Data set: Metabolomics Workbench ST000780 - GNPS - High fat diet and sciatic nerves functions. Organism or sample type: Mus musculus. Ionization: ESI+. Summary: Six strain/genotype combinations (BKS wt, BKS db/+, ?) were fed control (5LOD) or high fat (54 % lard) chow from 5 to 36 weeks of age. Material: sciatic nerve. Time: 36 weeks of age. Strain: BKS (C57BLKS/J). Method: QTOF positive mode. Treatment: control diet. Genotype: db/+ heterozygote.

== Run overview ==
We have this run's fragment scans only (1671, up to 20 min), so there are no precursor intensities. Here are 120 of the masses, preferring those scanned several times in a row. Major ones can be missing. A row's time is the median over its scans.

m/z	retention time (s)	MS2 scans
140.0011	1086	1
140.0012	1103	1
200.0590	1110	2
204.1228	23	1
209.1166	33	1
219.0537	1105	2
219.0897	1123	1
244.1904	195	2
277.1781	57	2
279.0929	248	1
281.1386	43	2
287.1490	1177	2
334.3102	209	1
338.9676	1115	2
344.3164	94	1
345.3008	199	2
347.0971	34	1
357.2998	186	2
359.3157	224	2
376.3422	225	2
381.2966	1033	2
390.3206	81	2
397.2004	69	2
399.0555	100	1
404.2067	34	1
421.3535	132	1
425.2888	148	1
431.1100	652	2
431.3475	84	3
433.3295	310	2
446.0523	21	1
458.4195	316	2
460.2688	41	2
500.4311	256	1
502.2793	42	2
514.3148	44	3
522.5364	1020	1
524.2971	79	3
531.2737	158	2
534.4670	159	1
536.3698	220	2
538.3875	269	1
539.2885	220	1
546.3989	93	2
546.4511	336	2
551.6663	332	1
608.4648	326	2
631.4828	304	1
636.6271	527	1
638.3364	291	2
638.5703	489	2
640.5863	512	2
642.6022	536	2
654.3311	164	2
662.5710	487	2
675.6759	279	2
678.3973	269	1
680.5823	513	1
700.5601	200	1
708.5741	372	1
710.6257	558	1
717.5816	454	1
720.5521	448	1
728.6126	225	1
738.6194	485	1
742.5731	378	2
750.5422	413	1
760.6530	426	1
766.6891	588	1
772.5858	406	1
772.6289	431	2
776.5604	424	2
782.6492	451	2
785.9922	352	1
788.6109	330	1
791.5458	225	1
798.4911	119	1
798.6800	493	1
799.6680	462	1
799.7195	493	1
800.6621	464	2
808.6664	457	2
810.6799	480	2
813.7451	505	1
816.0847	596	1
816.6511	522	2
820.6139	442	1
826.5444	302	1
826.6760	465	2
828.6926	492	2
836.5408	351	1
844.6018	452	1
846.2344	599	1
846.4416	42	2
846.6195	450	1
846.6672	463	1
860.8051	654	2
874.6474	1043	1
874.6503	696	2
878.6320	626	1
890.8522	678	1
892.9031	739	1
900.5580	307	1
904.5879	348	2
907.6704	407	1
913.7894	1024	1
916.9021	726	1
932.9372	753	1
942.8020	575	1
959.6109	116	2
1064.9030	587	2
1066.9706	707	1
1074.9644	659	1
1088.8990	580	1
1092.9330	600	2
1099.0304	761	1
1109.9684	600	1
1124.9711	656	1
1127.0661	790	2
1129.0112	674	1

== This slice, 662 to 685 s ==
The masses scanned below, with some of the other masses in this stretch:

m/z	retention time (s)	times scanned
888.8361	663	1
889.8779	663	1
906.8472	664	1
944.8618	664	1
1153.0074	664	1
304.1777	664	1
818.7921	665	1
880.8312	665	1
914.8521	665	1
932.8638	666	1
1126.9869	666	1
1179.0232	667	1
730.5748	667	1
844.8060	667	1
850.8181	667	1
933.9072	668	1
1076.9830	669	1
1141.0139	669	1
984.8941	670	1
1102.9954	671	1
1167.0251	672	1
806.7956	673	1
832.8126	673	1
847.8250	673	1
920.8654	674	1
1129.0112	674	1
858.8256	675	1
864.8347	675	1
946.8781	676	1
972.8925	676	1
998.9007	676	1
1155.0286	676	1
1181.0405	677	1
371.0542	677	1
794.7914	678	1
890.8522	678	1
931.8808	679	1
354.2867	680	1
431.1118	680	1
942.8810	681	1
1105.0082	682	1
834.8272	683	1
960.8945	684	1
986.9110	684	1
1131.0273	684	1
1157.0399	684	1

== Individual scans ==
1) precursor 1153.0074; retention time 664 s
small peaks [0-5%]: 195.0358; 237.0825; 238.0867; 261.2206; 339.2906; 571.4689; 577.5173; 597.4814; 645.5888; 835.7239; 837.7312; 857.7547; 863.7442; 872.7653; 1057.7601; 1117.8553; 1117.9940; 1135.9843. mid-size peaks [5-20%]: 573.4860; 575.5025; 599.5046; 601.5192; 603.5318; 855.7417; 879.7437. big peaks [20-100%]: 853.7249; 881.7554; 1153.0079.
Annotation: Assigned product ions: 1135.9843 C73H131O8+, 881.7554 C57H101O6+, 879.7437 C57H99O6+, 855.7417 C55H99O6+, 853.7249 C55H97O6+, 835.7239 C55H95O5+. Ion C73H134NO8+, likely [M+NH4]+ of C73H130O8; structure open. Estimated probability 0.97.

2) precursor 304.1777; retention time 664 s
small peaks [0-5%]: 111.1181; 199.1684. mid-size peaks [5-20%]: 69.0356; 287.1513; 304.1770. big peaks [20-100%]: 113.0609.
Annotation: Assigned product ions: 287.1513 C14H23O6+, 113.0609 C6H9O2+. Tentative composition C14H26NO6+. Estimated probability 0.74.

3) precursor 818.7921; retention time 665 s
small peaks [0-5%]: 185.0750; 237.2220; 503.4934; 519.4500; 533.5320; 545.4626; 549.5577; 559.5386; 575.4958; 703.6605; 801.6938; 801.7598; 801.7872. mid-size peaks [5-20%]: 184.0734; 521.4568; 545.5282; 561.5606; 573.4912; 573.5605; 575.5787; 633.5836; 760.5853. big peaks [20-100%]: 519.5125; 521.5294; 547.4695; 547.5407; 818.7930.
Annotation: Tentative composition C53H104NO4+. This ion alone may not settle the call.

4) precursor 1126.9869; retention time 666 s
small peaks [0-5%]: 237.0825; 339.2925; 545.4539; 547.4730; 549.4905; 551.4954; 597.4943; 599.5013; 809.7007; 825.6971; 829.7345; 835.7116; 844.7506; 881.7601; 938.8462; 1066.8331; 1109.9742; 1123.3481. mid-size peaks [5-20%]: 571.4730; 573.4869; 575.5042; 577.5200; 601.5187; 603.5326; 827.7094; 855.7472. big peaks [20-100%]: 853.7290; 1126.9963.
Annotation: Peaks explained: 855.7472 C55H99O6+, 853.7290 C55H97O6+, 827.7094 C53H95O6+. Tentative composition C71H132NO8+. Estimated probability 0.67.

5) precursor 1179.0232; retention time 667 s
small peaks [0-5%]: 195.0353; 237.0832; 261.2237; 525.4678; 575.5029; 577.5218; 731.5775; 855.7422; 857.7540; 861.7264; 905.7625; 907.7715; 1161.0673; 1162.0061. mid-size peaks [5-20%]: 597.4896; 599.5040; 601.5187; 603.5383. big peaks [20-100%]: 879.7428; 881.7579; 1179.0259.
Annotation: Fragments: 1162.0061 C75H133O8+, 907.7715 C59H103O6+, 881.7579 C57H101O6+, 879.7428 C57H99O6+. Tentative composition C75H136NO8+. Estimated probability 0.66.
Chance of each structure for C75H132O8 [M+NH4]+: CCC=CCC=CCC=CCCCCCCCC(=O)OC(COC(=O)CCCCCCCC=CCC=CCCCCC)COC(=O)CCCCCC(CCCCCCCCCCC)OC(=O)CCCCCCCC=CCCCCCCCC (in silico) (11%) | other (89%)

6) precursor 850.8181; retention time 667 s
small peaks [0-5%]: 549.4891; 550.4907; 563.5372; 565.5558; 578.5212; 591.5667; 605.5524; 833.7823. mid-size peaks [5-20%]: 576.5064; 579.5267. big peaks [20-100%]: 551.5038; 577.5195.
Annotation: Tentative composition C54H108NO5+.

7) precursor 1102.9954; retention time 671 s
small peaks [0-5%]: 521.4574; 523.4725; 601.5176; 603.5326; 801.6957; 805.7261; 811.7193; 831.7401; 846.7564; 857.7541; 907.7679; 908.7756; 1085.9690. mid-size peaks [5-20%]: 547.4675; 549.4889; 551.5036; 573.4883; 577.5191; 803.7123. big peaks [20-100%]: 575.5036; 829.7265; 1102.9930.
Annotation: Assigned ions: 829.7265 C53H97O6+, 803.7123 C51H95O6+. Tentative composition C69H132NO8+.

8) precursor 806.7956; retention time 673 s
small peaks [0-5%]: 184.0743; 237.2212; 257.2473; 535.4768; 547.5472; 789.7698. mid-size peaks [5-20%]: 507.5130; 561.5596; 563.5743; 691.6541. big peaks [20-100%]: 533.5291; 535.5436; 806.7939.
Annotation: Tentative composition C52H104NO4+. Estimated probability 0.62.

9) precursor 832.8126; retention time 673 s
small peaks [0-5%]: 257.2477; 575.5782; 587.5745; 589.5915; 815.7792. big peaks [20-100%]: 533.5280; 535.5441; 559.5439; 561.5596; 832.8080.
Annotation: Tentative composition C54H106NO4+. This ion alone may not settle the call. Estimated probability 0.50.

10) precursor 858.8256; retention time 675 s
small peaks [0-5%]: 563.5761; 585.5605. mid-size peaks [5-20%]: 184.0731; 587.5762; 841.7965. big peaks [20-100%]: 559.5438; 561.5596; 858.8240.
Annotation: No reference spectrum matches. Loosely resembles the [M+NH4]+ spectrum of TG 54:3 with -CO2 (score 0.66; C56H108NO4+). Formula: undetermined.

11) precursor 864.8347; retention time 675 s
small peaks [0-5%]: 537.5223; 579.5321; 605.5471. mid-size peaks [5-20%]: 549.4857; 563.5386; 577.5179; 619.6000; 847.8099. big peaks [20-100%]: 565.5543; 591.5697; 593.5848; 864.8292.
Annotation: Fragment formulas: 591.5697 C39H75O3+, 565.5543 C37H73O3+, 537.5223 C35H69O3+. Level 3: C55H106O5 | [M+NH4]+ | TG O-52:1 or isomer.

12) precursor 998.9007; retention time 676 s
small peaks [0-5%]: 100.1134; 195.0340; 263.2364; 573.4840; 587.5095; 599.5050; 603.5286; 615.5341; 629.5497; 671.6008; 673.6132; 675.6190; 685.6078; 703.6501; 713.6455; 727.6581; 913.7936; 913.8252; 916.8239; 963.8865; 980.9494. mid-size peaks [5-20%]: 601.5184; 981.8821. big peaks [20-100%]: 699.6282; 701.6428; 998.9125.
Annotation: Fragment formulas: 981.8821 C64H117O6+, 913.8252 C59H109O6+, 701.6428 C46H85O4+, 699.6282 C46H83O4+, 615.5341 C40H71O4+, 601.5184 C39H69O4+. Tentative composition C64H120NO6+.

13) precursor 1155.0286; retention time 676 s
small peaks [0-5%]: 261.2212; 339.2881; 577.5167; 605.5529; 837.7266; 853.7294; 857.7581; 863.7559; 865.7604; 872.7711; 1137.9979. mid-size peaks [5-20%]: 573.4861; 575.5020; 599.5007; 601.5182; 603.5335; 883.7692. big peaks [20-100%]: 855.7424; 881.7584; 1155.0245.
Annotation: Peaks explained: 881.7584 C57H101O6+, 855.7424 C55H99O6+. Ion formula C73H136NO8+; adduct and structure open. Estimated probability 0.99.

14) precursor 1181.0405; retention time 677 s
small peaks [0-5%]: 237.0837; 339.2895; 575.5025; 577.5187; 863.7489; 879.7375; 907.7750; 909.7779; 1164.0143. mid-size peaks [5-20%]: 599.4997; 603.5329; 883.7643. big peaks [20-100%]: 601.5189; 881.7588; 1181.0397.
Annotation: Tentative composition C75H138NO8+.

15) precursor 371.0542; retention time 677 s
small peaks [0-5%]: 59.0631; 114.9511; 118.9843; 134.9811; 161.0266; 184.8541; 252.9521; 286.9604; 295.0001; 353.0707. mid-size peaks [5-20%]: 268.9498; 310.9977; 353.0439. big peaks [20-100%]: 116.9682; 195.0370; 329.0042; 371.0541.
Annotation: Likely metal adduct ion. Estimated probability 0.78.

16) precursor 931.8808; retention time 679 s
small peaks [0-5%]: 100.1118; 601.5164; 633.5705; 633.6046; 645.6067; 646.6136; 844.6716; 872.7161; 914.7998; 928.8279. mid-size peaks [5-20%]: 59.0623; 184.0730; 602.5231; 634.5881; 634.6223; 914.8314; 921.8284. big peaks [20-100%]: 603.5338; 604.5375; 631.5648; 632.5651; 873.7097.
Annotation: Ion formula C59H115N2O5+; adduct and structure open. This ion alone may not settle the call.

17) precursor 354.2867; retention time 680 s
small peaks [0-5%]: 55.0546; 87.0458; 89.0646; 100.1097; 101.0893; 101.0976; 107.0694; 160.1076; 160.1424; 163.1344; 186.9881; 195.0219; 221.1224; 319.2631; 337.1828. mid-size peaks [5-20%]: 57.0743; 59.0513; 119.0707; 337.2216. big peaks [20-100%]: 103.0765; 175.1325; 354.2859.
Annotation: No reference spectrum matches. Formula: undetermined. By mass alone: 160.1076 C6H14N3O2+, 119.0707 C5H11O3+, 107.0694 C4H11O3+, 103.0765 C5H11O2+.

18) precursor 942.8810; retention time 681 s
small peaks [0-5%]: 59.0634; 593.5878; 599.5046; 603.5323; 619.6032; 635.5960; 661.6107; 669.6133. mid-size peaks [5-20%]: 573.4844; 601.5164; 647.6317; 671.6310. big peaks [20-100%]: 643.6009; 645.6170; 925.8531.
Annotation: Peaks explained: 671.6310 C45H83O3+, 645.6170 C43H81O3+, 643.6009 C43H79O3+. Tentative composition C61H116NO5+.

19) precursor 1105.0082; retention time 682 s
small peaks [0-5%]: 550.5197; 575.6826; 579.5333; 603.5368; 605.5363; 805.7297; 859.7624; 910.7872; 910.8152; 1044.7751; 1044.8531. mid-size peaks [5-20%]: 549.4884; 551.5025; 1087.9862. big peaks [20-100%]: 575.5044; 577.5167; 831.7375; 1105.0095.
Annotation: Ion formula C69H134NO8+; adduct and structure open.

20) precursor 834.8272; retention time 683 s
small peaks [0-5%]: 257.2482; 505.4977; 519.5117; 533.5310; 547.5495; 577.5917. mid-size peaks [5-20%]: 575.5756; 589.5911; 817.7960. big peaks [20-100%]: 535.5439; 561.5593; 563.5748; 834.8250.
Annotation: Assigned product ions: 561.5593 C38H73O2+, 535.5439 C36H71O2+. Tentative composition C54H108NO4+. Estimated probability 0.63. Likely class: Fatty Acyls.

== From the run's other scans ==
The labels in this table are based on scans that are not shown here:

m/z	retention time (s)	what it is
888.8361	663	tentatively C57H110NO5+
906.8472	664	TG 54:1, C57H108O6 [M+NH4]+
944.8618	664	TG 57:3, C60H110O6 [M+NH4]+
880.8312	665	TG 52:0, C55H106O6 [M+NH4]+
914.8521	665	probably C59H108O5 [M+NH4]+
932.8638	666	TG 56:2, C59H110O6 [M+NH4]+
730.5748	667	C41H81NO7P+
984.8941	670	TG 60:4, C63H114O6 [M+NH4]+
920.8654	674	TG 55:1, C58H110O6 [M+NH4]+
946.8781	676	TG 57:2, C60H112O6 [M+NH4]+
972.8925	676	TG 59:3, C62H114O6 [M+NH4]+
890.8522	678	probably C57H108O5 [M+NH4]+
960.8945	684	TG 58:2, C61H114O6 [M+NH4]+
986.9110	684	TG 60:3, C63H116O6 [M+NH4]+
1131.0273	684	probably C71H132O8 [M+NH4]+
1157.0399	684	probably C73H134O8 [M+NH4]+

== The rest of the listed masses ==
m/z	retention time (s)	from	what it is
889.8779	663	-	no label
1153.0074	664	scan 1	probably C73H130O8 [M+NH4]+
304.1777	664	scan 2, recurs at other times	tentatively C14H26NO6+ (perhaps background, or a peak's tail)
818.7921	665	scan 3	tentatively C53H104NO4+
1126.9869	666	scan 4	tentatively C71H132NO8+
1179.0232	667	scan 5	tentatively C75H136NO8+
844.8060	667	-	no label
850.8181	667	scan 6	tentatively C54H108NO5+
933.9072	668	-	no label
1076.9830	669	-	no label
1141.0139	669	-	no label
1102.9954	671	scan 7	tentatively C69H132NO8+
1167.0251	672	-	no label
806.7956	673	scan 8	tentatively C52H104NO4+
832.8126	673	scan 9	tentatively C54H106NO4+
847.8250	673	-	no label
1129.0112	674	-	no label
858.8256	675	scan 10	no label
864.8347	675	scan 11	tentatively TG O-52:1 or an isomer, C55H106O5 [M+NH4]+
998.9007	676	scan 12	tentatively C64H120NO6+
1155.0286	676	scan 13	C73H136NO8+
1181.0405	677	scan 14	tentatively C75H138NO8+
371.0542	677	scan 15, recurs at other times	probably a metal adduct ion (perhaps background, or a peak's tail)
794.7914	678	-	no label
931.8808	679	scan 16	probably C59H115N2O5+
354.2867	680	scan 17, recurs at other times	no label (perhaps background, or a peak's tail)
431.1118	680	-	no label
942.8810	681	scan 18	tentatively C61H116NO5+
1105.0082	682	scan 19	probably C69H134NO8+
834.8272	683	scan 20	tentatively C54H108NO4+